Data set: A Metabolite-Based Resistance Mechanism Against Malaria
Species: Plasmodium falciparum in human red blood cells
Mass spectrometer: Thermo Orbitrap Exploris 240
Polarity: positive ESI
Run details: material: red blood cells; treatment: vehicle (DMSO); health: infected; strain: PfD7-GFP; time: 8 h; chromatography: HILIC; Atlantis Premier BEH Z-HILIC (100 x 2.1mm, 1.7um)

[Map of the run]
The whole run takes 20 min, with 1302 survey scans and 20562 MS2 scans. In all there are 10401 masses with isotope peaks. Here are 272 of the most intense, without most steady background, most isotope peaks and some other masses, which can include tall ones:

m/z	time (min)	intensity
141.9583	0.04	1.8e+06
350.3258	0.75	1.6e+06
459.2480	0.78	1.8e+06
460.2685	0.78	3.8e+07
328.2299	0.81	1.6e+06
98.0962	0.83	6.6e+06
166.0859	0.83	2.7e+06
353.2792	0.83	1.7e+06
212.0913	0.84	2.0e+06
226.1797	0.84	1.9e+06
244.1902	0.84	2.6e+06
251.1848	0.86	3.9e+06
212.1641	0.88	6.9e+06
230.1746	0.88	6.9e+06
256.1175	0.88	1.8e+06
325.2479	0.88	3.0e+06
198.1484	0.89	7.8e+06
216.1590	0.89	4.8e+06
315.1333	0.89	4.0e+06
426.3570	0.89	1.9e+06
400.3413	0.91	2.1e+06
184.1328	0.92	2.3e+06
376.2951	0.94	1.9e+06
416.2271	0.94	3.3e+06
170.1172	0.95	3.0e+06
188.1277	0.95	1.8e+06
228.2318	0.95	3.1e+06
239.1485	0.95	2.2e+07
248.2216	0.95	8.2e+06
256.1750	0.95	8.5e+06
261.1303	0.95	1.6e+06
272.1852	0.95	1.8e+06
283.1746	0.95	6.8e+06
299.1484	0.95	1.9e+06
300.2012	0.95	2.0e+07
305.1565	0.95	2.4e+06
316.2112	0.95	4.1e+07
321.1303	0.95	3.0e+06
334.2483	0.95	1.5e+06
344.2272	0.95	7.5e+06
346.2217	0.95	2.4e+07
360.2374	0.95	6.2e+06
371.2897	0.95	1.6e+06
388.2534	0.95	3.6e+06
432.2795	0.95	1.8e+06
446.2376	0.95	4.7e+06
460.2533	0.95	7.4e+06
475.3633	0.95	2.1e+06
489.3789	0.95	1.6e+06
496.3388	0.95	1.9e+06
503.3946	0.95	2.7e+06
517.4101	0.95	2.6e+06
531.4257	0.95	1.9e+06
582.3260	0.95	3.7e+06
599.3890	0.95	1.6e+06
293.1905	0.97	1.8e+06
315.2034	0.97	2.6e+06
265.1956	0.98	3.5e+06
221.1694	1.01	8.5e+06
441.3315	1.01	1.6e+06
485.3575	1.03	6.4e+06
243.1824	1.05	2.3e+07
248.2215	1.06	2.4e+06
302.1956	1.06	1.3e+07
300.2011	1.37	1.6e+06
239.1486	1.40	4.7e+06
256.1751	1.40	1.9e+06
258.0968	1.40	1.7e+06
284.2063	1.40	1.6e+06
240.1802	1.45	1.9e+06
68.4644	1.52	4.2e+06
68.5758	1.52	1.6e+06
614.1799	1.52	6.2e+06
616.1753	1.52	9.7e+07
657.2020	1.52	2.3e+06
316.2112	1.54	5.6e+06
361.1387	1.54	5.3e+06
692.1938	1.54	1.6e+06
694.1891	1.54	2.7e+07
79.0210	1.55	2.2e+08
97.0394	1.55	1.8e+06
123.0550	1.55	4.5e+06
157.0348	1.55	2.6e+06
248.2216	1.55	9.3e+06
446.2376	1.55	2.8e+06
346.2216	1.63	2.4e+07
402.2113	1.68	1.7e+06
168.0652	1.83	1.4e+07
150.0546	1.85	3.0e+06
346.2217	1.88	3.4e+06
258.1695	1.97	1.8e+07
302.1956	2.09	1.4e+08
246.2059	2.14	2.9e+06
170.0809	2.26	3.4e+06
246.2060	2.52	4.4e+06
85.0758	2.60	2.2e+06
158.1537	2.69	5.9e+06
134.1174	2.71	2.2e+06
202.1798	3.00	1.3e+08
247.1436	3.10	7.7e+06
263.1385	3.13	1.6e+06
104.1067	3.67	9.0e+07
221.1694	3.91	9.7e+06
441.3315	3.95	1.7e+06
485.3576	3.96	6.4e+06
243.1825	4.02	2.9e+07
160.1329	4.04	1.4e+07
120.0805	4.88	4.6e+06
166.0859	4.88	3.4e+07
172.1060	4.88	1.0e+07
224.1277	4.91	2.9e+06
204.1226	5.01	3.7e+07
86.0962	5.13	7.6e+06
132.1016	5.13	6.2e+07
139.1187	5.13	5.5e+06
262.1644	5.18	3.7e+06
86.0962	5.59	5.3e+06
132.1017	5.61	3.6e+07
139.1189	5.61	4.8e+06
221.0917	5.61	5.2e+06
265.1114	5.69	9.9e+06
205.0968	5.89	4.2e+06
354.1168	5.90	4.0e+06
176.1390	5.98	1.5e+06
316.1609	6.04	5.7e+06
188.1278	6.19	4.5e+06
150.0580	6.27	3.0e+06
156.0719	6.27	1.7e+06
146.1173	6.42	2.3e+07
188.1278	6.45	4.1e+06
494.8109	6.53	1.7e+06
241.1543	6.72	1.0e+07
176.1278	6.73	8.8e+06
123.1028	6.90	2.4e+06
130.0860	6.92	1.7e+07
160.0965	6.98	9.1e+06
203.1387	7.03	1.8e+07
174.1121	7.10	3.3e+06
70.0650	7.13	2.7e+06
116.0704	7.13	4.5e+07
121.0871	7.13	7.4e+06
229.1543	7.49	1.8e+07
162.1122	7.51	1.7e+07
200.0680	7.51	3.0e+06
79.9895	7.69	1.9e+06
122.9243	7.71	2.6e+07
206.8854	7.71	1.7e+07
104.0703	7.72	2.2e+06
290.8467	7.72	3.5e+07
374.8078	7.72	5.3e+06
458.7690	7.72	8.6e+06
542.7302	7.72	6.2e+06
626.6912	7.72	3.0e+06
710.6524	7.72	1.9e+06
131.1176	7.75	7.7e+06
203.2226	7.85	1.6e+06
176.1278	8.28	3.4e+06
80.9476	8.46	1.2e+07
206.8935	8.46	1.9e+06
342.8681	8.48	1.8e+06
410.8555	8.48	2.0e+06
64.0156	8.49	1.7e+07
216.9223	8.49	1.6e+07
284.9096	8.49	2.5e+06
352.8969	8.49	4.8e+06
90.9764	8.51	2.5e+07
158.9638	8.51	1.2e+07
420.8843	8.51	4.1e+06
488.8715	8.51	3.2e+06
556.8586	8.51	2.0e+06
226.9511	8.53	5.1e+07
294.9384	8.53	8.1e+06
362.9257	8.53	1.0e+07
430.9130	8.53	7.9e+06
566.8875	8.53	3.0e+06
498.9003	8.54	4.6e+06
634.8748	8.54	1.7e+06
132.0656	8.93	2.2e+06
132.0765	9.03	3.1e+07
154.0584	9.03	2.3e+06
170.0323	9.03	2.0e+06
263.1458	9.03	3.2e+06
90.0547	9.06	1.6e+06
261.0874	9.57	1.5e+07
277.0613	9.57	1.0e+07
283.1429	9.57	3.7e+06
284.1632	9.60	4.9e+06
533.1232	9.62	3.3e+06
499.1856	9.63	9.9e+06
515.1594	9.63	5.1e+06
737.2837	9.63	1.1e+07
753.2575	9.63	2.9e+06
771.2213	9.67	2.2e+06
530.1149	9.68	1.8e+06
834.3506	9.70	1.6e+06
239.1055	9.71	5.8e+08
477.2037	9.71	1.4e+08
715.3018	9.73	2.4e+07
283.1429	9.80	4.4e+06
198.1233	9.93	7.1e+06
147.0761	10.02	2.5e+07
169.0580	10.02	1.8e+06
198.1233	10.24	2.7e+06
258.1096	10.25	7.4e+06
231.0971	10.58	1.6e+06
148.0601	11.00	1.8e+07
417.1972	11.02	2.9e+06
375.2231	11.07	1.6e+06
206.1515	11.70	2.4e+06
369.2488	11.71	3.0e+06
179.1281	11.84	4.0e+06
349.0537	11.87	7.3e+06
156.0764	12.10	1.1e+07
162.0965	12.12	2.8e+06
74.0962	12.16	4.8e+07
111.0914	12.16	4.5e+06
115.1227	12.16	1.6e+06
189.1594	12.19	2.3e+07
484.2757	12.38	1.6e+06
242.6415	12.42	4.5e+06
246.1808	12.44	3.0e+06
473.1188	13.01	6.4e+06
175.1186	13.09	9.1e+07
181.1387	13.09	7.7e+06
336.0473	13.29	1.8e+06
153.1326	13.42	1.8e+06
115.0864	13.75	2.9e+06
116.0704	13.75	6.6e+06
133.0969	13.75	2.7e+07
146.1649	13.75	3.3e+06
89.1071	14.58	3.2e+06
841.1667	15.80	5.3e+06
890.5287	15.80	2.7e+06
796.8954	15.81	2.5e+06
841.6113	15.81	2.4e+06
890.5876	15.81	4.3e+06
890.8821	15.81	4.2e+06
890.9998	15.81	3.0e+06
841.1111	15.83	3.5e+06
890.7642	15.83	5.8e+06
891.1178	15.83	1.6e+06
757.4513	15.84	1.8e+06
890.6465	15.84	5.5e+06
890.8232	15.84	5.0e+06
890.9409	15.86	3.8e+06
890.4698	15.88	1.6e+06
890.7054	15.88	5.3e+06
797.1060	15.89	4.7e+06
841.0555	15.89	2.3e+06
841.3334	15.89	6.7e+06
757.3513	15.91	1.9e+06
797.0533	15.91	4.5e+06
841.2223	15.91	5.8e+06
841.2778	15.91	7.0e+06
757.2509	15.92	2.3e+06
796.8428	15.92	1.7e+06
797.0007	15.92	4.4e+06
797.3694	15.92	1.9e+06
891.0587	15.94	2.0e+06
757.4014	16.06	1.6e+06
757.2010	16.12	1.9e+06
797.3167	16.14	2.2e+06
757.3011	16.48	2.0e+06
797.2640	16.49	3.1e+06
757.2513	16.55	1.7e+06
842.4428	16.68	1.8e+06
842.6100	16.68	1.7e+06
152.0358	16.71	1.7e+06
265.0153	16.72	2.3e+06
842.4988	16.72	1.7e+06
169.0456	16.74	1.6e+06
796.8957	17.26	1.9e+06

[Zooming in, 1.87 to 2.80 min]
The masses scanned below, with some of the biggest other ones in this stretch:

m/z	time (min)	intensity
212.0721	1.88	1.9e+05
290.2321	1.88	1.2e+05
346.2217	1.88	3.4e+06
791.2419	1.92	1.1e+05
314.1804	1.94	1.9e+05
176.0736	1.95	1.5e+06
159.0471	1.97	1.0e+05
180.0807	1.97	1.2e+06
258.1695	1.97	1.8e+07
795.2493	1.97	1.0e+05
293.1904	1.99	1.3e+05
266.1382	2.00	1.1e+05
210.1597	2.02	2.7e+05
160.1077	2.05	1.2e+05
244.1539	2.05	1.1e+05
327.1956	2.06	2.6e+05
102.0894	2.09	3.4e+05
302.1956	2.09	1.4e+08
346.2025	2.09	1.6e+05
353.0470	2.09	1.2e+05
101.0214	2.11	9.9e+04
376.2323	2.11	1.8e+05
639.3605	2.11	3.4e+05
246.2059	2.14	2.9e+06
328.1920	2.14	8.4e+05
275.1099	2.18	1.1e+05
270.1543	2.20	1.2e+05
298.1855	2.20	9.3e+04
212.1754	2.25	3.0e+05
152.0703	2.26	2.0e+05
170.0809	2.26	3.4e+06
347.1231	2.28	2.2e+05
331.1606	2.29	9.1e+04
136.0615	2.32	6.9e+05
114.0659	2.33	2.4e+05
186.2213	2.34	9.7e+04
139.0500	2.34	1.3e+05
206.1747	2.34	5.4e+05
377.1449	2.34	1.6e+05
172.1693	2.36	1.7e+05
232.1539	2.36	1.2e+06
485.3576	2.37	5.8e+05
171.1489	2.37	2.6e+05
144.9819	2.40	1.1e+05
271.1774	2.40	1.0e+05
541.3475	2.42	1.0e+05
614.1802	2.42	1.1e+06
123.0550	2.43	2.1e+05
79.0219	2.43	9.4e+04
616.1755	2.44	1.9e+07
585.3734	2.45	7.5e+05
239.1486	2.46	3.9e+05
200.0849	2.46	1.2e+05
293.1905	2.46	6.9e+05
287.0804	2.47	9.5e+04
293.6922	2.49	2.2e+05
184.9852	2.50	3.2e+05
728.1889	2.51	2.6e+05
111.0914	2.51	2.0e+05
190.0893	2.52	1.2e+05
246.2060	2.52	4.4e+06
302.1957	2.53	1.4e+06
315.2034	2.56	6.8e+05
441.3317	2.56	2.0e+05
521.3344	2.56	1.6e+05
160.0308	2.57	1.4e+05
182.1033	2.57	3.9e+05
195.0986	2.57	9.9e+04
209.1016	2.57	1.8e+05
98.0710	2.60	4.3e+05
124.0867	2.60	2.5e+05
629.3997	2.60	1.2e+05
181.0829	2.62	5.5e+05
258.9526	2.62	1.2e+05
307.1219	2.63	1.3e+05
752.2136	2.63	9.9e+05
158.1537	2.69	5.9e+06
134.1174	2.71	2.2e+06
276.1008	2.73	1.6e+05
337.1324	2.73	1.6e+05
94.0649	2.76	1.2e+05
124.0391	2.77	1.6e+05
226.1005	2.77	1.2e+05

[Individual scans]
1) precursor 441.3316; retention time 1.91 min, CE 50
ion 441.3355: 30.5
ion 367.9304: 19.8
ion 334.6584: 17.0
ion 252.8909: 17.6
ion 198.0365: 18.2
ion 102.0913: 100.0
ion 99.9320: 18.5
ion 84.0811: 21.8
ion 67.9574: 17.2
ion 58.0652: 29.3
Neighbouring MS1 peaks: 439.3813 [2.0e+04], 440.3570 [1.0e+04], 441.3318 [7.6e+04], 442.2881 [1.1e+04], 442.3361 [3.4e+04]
By mass alone: 102.0913 C5H12NO+, 84.0811 C5H10N+, 58.0652 C3H8N+. Tentative formulas, best first: C24H45N2O5+, score 0.30. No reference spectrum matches.

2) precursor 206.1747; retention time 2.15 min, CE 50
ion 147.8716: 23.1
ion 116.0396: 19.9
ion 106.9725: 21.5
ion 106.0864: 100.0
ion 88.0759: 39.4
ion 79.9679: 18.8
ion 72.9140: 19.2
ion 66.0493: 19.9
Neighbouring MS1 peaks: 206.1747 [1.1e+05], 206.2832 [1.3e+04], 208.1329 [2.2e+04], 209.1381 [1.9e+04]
Likely formula C10H23NO3 ([M+H]+, ion C10H24NO3+).
Peak assignments: m/z 106.0864 C4H12NO2+ | m/z 88.0759 C4H10NO+

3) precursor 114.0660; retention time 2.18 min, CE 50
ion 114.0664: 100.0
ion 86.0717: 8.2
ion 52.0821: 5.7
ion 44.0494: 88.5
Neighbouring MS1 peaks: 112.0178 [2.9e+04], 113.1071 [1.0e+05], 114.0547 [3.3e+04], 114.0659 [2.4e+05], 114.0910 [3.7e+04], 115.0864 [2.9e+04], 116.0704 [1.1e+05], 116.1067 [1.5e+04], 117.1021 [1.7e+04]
Likely formula C4H7N3O ([M+H]+, ion C4H8N3O+).
Peak assignments: m/z 114.0664 C4H8N3O+ (precursor) | m/z 86.0717 C3H8N3+ (CO lost) | m/z 44.0494 C2H6N+ (C2H2N2O lost)
Candidates for C4H7N3O [M+H]+, with the chance of each: 37% Creatinine, CN1CC(=O)NC1=N | 63% something else

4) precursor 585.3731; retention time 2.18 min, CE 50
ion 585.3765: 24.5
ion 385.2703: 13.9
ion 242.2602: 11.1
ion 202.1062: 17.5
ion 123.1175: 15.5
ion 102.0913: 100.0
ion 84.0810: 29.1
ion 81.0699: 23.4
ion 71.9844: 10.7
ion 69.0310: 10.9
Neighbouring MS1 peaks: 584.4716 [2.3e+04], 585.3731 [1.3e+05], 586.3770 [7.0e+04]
By mass alone: 102.0913 C5H12NO+, 84.0810 C5H10N+, 81.0699 C6H9+. No confident formula. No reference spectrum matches.

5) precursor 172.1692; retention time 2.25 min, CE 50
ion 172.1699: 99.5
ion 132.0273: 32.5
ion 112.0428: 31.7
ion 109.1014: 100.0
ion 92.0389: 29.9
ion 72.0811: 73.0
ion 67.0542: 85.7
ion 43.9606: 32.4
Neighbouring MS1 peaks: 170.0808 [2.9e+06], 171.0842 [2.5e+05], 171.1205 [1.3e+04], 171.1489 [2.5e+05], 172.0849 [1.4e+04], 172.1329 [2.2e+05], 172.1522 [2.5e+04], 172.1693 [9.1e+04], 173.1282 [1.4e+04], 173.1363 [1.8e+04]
Likely formula C10H21NO ([M+H]+, ion C10H22NO+). The spectrum may be mixed.
Peak assignments: m/z 172.1699 C10H22NO+ (precursor) | m/z 109.1014 C8H13+ | m/z 72.0811 C4H10N+ | m/z 67.0542 C5H7+

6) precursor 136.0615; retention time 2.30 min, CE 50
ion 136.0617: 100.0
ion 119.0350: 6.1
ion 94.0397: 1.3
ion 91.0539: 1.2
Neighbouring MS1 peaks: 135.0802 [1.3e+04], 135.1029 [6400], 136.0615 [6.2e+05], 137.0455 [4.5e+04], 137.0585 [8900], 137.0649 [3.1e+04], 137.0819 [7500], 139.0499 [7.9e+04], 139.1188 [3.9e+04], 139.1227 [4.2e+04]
Composition C5H6N5+; not identified further.
Peak assignments: m/z 136.0617 C5H6N5+ (precursor) | m/z 119.0350 C5H3N4+ (NH3 lost) | m/z 94.0397 C4H4N3+ (CH2N2 lost)

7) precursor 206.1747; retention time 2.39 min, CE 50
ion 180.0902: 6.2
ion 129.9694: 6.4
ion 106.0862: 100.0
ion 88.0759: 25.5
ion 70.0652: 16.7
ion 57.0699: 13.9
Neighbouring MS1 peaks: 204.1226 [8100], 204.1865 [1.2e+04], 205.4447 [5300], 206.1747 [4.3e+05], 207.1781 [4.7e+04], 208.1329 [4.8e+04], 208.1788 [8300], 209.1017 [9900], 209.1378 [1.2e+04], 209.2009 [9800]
Composition C10H24NO3+; not identified further.
Peak assignments: m/z 106.0862 C4H12NO2+ | m/z 88.0759 C4H10NO+ | m/z 70.0652 C4H8N+ | m/z 57.0699 C4H9+

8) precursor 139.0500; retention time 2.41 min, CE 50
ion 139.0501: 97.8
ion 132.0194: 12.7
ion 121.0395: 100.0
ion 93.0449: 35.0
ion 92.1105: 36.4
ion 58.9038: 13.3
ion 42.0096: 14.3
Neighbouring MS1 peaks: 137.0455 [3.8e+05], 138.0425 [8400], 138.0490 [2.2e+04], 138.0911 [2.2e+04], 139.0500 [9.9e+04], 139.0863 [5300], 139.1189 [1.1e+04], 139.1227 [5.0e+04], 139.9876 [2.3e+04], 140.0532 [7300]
Tentatively Urocanic acid, O=C(O)C=Cc1cnc[nH]1 (C6H6N2O2, [M+H]+).
Peak assignments: m/z 139.0501 C6H7N2O2+ (precursor) | m/z 121.0395 C6H5N2O+ (H2O lost) | m/z 93.0449 C5H5N2+ (CH2O2 lost)
Candidates for C6H6N2O2 [M+H]+, with the chance of each: 53% Urocanic acid, O=C(O)C=Cc1cnc[nH]1 | 4% 4-aminonicotinic acid, Nc1ccncc1C(=O)O | 43% something else

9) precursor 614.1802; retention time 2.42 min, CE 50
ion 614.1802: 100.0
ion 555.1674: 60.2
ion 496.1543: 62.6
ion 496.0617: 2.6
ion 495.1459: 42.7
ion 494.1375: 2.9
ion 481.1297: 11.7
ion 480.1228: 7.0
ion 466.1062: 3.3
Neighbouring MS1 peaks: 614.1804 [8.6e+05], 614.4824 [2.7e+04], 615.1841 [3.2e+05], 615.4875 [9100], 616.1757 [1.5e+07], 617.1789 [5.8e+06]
Tentative formulas, best first: C37H28NO8+, score 0.40. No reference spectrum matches.

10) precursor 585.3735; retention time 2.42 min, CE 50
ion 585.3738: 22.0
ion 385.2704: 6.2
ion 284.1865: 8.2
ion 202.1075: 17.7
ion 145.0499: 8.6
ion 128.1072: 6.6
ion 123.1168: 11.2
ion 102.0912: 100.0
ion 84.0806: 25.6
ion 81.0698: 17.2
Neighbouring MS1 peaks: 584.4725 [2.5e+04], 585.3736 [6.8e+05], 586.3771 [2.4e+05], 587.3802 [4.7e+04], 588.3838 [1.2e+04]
Tentative composition C30H53N2O9+.
Peak assignments: m/z 585.3738 C30H53N2O9+ (precursor) | m/z 385.2704 C20H37N2O5+ | m/z 202.1075 C9H16NO4+ | m/z 145.0499 C6H9O4+ | m/z 128.1072 C7H14NO+ | m/z 123.1168 C9H15+ | m/z 102.0912 C5H12NO+ | m/z 84.0806 C5H10N+ | m/z 81.0698 C6H9+
Candidates for C30H52N2O9 [M+H]+, with the chance of each: 10% CC1(C)CC(OC(=O)CCC(=O)OC2CC(C)(C)N(CCOC(=O)CCC(=O)O)C(C)(C)C2)CC(C)(C)N1CCO (in silico) | 90% something else

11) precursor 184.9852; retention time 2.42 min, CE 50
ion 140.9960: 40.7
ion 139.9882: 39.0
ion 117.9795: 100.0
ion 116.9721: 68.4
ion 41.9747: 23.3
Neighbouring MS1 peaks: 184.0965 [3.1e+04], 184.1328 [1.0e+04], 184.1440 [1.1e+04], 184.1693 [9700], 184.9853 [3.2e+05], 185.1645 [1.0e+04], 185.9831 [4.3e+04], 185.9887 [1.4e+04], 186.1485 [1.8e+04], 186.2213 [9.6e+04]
Likely inorganic or metal-containing ion.

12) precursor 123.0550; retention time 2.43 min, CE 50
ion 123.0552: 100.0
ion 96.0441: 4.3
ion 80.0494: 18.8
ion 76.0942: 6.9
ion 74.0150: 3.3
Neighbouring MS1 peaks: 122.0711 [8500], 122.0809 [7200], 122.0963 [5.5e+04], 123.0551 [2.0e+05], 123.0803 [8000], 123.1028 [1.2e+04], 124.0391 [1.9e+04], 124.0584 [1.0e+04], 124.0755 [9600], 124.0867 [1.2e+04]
[M+H]+ of C6H6N2O; a weak lead is Isonicotinamide, NC(=O)c1ccncc1 or something close to it.
Peak assignments: m/z 123.0552 C6H7N2O+ (precursor) | m/z 96.0441 C5H6NO+ (HCN lost) | m/z 80.0494 C5H6N+ (HNCO lost)

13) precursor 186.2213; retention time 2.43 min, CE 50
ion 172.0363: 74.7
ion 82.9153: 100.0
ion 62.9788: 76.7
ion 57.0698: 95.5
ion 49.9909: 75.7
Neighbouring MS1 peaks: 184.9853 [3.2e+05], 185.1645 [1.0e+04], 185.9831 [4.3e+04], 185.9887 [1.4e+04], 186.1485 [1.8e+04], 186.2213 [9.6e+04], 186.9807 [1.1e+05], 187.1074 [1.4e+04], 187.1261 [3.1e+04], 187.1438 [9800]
Composition C12H28N+; not identified further. Much of the strong signal is not assigned to this ion.

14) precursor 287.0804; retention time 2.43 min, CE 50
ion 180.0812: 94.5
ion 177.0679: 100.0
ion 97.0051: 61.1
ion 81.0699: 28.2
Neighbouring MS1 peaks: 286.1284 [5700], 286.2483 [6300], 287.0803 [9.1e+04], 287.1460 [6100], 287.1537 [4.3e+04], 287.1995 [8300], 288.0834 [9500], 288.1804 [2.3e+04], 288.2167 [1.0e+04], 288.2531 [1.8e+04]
Likely formula C9H20O6P2 ([M+H]+, ion C9H21O6P2+).
Peak assignments: m/z 177.0679 C7H14O3P+ | m/z 97.0051 CH6O3P+ | m/z 81.0699 C6H9+
Candidates for C9H20O6P2 [M+H]+, with the chance of each: 40% CCC1(COP(C)(=O)OC)COP(C)(=O)OC1 | 60% something else

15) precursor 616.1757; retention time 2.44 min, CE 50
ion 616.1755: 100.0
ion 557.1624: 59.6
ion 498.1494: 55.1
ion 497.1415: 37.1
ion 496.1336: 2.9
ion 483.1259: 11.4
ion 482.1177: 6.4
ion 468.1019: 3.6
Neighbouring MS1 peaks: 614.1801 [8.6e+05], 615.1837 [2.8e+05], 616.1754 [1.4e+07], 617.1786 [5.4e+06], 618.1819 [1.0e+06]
Tentative formulas, best first: C28H30N3O13+, score 0.33. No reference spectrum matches.

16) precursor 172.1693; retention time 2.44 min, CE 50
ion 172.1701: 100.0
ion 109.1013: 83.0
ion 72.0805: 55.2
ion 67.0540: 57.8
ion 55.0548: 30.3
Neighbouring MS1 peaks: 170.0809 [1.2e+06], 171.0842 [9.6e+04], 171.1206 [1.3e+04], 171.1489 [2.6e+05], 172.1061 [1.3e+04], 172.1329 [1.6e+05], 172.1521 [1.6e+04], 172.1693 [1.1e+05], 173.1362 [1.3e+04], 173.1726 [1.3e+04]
Likely formula C10H21NO ([M+H]+, ion C10H22NO+). The spectrum may be mixed.
Peak assignments: m/z 172.1701 C10H22NO+ (precursor) | m/z 109.1013 C8H13+ | m/z 72.0805 C4H10N+ | m/z 67.0540 C5H7+ | m/z 55.0548 C4H7+

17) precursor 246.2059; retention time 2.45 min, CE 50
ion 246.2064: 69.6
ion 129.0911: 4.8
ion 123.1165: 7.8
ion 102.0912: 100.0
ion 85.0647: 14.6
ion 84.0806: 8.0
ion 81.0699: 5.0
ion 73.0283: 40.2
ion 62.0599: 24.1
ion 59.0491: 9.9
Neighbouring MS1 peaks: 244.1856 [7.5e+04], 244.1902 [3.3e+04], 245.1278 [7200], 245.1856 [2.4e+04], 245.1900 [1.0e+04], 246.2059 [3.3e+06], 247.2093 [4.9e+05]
[M+H]+ of C13H27NO3, probably CC1(C)CC(OCCO)CC(C)(C)N1CCO.
Peak assignments: m/z 246.2064 C13H28NO3+ (precursor) | m/z 129.0911 C7H13O2+ | m/z 123.1165 C9H15+ | m/z 102.0912 C5H12NO+ | m/z 85.0647 C5H9O+ | m/z 84.0806 C5H10N+ tetrahydropyridinium (piperidine type) | m/z 81.0699 C6H9+ | m/z 73.0283 C3H5O2+ | m/z 62.0599 C2H8NO+ | m/z 59.0491 C3H7O+
Candidates for C13H27NO3 [M+H]+, with the chance of each: 72% CC1(C)CC(OCCO)CC(C)(C)N1CCO | 3% 1,3-bis(2-hydroxyethyl)-2,2,6,6-tetramethylpiperidin-4-ol, CC1(C)CC(O)C(CCO)C(C)(C)N1CCO | 25% something else

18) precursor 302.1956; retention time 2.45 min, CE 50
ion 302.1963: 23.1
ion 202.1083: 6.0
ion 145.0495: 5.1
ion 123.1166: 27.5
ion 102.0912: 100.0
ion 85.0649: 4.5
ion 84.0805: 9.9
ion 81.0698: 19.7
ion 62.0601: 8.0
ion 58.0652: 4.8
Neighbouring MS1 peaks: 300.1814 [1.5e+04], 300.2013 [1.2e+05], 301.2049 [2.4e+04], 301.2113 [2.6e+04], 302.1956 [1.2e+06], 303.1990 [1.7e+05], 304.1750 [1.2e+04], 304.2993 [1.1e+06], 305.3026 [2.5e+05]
Tentatively CC1(C)CC(OC(=O)CCC(=O)O)CC(C)(C)N1CCO (C15H27NO5, [M+H]+).
Peak assignments: m/z 302.1963 C15H28NO5+ (precursor) | m/z 145.0495 C6H9O4+ | m/z 123.1166 C9H15+ | m/z 102.0912 C5H12NO+ | m/z 85.0649 C5H9O+ | m/z 84.0805 C5H10N+ | m/z 81.0698 C6H9+ | m/z 62.0601 C2H8NO+ | m/z 58.0652 C3H8N+
Candidates for C15H27NO5 [M+H]+, with the chance of each: 63% CC1(C)CC(OC(=O)CCC(=O)O)CC(C)(C)N1CCO | 5% CC1(C)CC(O)CC(C)(C)N1CCOC(=O)CCC(=O)O | 4% CCON1C(C)(C)CC(OC(=O)CCC(=O)O)CC1(C)C | 3% CC(O)N1C(C)(C)CC(OC(=O)CCC(=O)O)CC1(C)C | 25% something else

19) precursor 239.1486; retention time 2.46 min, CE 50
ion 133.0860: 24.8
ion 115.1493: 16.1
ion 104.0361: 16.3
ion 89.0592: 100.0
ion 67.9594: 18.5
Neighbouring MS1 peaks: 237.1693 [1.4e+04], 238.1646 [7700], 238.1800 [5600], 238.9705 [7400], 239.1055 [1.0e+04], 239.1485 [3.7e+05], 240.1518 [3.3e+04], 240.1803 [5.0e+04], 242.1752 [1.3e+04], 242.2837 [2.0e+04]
Tentatively pentaethylene glycol, OCCOCCOCCOCCOCCO (C10H22O6, [M+H]+).
Peak assignments: m/z 133.0860 C6H13O3+ | m/z 89.0592 C4H9O2+
Candidates for C10H22O6 [M+H]+, with the chance of each: 59% pentaethylene glycol, OCCOCCOCCOCCOCCO | 41% something else

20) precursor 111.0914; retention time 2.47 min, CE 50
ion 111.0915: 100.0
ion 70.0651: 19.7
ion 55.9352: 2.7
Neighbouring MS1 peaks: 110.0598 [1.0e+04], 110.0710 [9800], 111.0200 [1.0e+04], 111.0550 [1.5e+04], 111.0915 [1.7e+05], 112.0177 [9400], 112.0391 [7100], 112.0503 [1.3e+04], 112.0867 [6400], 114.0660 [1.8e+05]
Composition C6H11N2+; not identified further. A better scan would help confirm this.
Peak assignments: m/z 111.0915 C6H11N2+ (precursor) | m/z 70.0651 C4H8N+ (C2H3N lost)

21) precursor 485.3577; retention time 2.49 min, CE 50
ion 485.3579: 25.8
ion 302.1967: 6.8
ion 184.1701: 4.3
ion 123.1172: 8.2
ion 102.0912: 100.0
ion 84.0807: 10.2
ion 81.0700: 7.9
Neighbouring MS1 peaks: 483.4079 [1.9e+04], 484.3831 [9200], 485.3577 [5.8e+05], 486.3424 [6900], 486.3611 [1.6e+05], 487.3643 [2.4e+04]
[M+H]+ of C26H48N2O6, probably CC1(C)CC(OC(=O)CCC(=O)OC2CC(C)(C)N(CCO)C(C)(C)C2)CC(C)(C)N1CCO. Class: Piperidines.
Peak assignments: m/z 485.3579 C26H49N2O6+ (precursor) | m/z 302.1967 C15H28NO5+ (*OC(=O)CCC(=O)OC1CC(C)(C)N(CCO)C(C)(C)C1) | m/z 184.1701 C11H22NO+ (*C1CC(C)(C)N(CCO)C(C)(C)C1) | m/z 123.1172 C9H15+ | m/z 102.0912 C5H12NO+ | m/z 84.0807 C5H10N+ tetrahydropyridinium (piperidine type) | m/z 81.0700 C6H9+
Candidates for C26H48N2O6 [M+H]+, with the chance of each: 72% CC1(C)CC(OC(=O)CCC(=O)OC2CC(C)(C)N(CCO)C(C)(C)C2)CC(C)(C)N1CCO | 4% CCON1C(C)(C)CC(OC(=O)CCC(=O)OC2CC(C)(C)N(OCC)C(C)(C)C2)CC1(C)C | 24% something else

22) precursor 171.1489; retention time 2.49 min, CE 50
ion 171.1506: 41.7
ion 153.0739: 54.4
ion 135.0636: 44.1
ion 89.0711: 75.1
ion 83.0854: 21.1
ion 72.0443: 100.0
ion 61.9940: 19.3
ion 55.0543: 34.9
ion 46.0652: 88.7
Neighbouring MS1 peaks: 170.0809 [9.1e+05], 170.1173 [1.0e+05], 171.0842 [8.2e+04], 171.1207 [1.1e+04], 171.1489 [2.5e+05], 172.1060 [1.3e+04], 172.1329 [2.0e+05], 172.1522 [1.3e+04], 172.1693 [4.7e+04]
[M+H]+ of C9H18N2O, probably 3-Cyclohexyl-1,1-dimethylurea, CN(C)C(=O)NC1CCCCC1. Class: Organic carbonic acids and derivatives.
Peak assignments: m/z 171.1506 C9H19N2O+ (precursor) | m/z 89.0711 C3H9N2O+ (C6H10 lost) | m/z 83.0854 C6H11+ (*C1CCCCC1) | m/z 72.0443 C3H6NO+ (C6H13N lost) | m/z 55.0543 C4H7+ | m/z 46.0652 C2H8N+
Candidates for C9H18N2O [M+H]+, with the chance of each: 89% 3-Cyclohexyl-1,1-dimethylurea, CN(C)C(=O)NC1CCCCC1 | 11% something else

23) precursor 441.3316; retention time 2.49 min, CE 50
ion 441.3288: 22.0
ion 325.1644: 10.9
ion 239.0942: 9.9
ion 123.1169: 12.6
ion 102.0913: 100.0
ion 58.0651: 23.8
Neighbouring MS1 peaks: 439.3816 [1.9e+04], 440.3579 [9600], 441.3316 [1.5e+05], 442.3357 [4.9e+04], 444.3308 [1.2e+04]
Likely formula C24H44N2O5 ([M+H]+, ion C24H45N2O5+). A better scan would help confirm this.
Peak assignments: m/z 441.3288 C24H45N2O5+ (precursor) | m/z 123.1169 C9H15+ | m/z 102.0913 C5H12NO+ | m/z 58.0651 C3H8N+
Candidates for C24H44N2O5 [M+H]+, with the chance of each: 13% CC1(C)CC(OC(=O)CCC(=O)OC2CC(C)(C)N(CCO)C(C)(C)C2)CC(C)(C)N1 (in silico) | 87% something else

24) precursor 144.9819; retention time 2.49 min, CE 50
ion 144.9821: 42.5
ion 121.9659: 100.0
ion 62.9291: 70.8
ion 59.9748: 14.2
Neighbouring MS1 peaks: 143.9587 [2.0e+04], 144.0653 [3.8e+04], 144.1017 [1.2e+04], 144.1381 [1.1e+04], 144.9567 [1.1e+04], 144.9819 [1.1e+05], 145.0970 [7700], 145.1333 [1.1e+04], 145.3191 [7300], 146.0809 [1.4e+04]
Likely inorganic or metal-containing ion. A better scan would help confirm this.

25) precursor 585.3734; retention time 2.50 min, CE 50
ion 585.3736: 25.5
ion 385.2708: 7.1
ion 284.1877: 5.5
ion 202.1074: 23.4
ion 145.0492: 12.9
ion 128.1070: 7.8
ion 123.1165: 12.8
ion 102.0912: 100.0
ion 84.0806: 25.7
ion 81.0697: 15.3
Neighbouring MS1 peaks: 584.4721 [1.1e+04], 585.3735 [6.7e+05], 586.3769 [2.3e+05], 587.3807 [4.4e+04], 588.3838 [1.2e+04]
Tentative composition C30H53N2O9+.
Peak assignments: m/z 585.3736 C30H53N2O9+ (precursor) | m/z 202.1074 C9H16NO4+ | m/z 145.0492 C6H9O4+ | m/z 128.1070 C7H14NO+ | m/z 123.1165 C9H15+ | m/z 102.0912 C5H12NO+ | m/z 84.0806 C5H10N+ | m/z 81.0697 C6H9+
Candidates for C30H52N2O9 [M+H]+, with the chance of each: 10% CC1(C)CC(OC(=O)CCC(=O)OC2CC(C)(C)N(CCOC(=O)CCC(=O)O)C(C)(C)C2)CC(C)(C)N1CCO (in silico) | 90% something else

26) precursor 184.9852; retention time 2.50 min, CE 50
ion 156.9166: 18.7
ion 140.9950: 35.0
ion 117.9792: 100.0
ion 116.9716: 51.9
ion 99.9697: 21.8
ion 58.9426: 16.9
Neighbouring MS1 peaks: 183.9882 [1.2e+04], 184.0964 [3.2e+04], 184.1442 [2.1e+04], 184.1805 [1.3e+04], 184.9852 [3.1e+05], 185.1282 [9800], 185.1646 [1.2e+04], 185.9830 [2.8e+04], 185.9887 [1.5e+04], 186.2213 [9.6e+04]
Likely inorganic or metal-containing ion.

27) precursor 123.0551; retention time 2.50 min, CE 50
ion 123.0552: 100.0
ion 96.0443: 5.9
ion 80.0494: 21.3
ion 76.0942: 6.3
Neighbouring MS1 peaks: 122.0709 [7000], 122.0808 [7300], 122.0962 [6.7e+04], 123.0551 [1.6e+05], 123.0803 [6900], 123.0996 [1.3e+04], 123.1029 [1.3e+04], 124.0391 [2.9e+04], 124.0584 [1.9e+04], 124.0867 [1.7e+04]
Tentatively Nicotinamide, NC(=O)c1cccnc1 (C6H6N2O, [M+H]+).
Peak assignments: m/z 123.0552 C6H7N2O+ (precursor) | m/z 96.0443 C5H6NO+ (HCN lost) | m/z 80.0494 C5H6N+ (HNCO lost)
Candidates for C6H6N2O [M+H]+, with the chance of each: 51% Nicotinamide, NC(=O)c1cccnc1 | 16% Isonicotinamide, NC(=O)c1ccncc1 | 33% something else

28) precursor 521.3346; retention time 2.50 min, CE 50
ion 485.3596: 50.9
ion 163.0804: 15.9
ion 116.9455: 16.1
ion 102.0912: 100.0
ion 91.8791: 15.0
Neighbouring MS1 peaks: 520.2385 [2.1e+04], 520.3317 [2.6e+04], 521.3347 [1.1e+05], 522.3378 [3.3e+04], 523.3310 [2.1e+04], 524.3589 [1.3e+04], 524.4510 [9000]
Mass differences fit HCl to 485.3596. By mass alone: 102.0912 C5H12NO+. No confident formula. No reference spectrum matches.

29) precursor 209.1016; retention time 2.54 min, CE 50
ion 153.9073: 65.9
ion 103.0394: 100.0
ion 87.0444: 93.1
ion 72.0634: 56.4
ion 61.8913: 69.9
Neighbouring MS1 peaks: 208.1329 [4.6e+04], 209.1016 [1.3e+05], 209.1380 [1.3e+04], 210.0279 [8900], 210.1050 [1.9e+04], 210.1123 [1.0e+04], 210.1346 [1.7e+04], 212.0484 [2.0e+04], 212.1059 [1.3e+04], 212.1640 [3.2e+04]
Composition C8H17O6+; not identified further.
Peak assignments: m/z 103.0394 C4H7O3+ | m/z 87.0444 C4H7O2+

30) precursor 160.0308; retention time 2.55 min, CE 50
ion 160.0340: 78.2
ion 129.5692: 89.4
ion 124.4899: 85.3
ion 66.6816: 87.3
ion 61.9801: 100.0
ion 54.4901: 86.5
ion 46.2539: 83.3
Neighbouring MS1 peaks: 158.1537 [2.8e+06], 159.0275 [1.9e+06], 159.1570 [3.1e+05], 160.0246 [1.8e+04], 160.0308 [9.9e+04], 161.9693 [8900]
Tentative composition C5H4N4NaO+. The selected precursor is its M+1 isotope peak.

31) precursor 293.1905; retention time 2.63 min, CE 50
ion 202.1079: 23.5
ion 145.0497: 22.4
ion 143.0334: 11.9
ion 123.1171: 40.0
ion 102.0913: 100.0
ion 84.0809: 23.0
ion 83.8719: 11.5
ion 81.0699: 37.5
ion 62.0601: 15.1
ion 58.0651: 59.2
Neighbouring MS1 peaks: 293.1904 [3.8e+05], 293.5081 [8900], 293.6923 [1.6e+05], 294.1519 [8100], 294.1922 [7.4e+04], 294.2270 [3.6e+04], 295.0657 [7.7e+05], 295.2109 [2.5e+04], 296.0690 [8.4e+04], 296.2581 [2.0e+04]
Likely multiply charged ion. This ion alone may not settle the call.

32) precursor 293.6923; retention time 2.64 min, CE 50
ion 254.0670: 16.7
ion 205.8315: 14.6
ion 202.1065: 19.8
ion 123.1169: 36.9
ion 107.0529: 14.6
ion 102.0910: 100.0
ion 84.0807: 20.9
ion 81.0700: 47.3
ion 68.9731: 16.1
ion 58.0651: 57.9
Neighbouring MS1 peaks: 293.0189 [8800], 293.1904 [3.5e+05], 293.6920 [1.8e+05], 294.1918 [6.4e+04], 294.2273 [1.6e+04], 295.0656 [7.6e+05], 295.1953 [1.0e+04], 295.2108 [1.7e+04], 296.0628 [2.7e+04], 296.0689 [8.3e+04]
By mass alone: 84.0807 C5H10N+, 81.0700 C6H9+, 58.0651 C3H8N+. No confident formula. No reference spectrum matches.

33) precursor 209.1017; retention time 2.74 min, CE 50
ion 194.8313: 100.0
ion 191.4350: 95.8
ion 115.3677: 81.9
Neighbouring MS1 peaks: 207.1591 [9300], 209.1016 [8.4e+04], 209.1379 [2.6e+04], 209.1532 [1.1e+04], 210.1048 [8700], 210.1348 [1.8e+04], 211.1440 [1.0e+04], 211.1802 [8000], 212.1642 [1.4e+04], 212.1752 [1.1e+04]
Composition C8H17O6+; not identified further. A better scan would help confirm this. Much of the strong signal is not assigned to this ion.

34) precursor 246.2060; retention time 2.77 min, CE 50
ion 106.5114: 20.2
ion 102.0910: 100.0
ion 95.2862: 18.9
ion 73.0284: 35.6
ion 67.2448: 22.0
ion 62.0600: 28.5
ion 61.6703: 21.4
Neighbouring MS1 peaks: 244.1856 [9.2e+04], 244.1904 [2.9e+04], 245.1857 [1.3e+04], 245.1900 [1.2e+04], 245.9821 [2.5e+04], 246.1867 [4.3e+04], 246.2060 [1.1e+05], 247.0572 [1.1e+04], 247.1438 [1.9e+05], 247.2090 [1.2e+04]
Composition C13H28NO3+; not identified further.
Peak assignments: m/z 102.0910 C5H12NO+ | m/z 73.0284 C3H5O2+ | m/z 62.0600 C2H8NO+

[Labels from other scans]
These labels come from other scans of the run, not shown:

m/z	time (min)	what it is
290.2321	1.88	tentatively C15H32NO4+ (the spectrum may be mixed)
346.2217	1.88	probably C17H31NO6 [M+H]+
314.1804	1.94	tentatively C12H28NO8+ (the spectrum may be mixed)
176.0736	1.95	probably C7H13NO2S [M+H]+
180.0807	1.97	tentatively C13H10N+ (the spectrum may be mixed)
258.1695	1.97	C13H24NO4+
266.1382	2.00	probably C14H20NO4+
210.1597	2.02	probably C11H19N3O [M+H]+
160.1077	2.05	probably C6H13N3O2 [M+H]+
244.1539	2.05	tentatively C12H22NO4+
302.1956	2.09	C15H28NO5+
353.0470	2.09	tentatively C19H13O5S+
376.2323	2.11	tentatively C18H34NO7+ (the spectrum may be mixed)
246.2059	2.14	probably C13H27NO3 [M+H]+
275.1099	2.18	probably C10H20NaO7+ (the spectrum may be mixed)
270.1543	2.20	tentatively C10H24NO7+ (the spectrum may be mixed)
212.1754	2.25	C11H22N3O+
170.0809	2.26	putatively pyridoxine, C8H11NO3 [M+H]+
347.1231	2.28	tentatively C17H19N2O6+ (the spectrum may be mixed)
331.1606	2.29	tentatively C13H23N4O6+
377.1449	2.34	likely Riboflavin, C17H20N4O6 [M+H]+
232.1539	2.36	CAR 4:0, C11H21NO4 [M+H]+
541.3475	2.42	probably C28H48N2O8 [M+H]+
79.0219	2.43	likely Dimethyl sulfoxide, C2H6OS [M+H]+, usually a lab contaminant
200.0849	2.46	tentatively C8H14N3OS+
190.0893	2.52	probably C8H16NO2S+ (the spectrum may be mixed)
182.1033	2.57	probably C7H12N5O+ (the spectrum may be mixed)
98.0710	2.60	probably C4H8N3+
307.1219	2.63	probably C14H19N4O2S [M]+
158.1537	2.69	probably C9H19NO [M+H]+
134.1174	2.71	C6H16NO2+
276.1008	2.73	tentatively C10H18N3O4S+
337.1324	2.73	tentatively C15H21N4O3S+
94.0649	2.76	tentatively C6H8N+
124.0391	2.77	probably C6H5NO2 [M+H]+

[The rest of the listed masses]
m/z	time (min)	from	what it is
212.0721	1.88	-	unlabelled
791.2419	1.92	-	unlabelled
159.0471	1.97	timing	probably [M+H-NH3]+ of the molecule that gives 176.0736 (C7H13NO2S)
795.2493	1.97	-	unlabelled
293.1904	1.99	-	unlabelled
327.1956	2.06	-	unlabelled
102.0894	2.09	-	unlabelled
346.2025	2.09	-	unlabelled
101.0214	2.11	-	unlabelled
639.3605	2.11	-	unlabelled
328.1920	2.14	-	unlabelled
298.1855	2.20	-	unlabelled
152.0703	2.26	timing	probably [M+H-H2O]+ of the molecule that gives 170.0809 (putatively pyridoxine)
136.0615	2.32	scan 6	C5H6N5+
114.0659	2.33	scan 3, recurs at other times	probably C4H7N3O [M+H]+ (perhaps background, or a peak's tail)
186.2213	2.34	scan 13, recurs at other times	probably C12H28N+ (the spectrum may be mixed) (perhaps background, or a peak's tail)
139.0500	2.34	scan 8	tentatively Urocanic acid, C6H6N2O2 [M+H]+
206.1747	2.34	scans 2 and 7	probably C10H23NO3 [M+H]+
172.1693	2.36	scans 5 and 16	probably C10H21NO [M+H]+ (the spectrum may be mixed)
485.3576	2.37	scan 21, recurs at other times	likely CC1(C)CC(OC(=O)CCC(=O)OC2CC(C)(C)N(CCO)C(C)(C)C2)CC(C)(C)N1CCO, C26H48N2O6 [M+H]+, usually a lab contaminant (perhaps background, or a peak's tail)
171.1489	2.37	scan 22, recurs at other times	likely 3-Cyclohexyl-1,1-dimethylurea, C9H18N2O [M+H]+ (perhaps background, or a peak's tail)
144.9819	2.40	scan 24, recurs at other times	probably an inorganic or metal-containing ion (perhaps background, or a peak's tail)
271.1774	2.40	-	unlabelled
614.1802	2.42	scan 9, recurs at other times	unlabelled (perhaps background, or a peak's tail)
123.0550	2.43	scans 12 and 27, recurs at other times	tentatively Isonicotinamide or an isomer, C6H6N2O [M+H]+ (perhaps background, or a peak's tail)
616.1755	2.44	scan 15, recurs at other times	unlabelled (perhaps background, or a peak's tail)
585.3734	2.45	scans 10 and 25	tentatively C30H53N2O9+
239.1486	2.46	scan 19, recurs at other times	tentatively pentaethylene glycol, C10H22O6 [M+H]+, usually a lab contaminant (perhaps background, or a peak's tail)
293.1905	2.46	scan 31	probably a multiply charged ion
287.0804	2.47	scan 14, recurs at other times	probably C9H20O6P2 [M+H]+ (perhaps background, or a peak's tail)
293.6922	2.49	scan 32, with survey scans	probably an isotope peak of 293.1905
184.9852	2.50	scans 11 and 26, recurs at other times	probably an inorganic or metal-containing ion (perhaps background, or a peak's tail)
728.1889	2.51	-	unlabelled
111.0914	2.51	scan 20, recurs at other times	probably C6H11N2+ (perhaps background, or a peak's tail)
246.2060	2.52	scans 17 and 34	likely CC1(C)CC(OCCO)CC(C)(C)N1CCO, C13H27NO3 [M+H]+, usually a lab contaminant
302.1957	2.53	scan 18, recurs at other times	tentatively CC1(C)CC(OC(=O)CCC(=O)O)CC(C)(C)N1CCO, C15H27NO5 [M+H]+, usually a lab contaminant (perhaps background, or a peak's tail)
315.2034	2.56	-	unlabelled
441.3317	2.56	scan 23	probably C24H44N2O5 [M+H]+
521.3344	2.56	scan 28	unlabelled
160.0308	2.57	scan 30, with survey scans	probably an isotope peak of 159.0274
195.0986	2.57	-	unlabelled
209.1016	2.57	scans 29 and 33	C8H17O6+
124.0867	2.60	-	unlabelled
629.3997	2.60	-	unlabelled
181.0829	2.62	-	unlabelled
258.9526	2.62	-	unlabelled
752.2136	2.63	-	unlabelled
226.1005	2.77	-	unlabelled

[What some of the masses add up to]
- At 1.95 min, 2 masses probably come from one molecule, C7H13NO2S: 176.0736 [M+H]+ and 159.0471 [M+H-NH3]+.
- At 2.26 min, 2 masses probably come from one molecule, putatively pyridoxine (C8H11NO3): 170.0809 [M+H]+ and 152.0703 [M+H-H2O]+.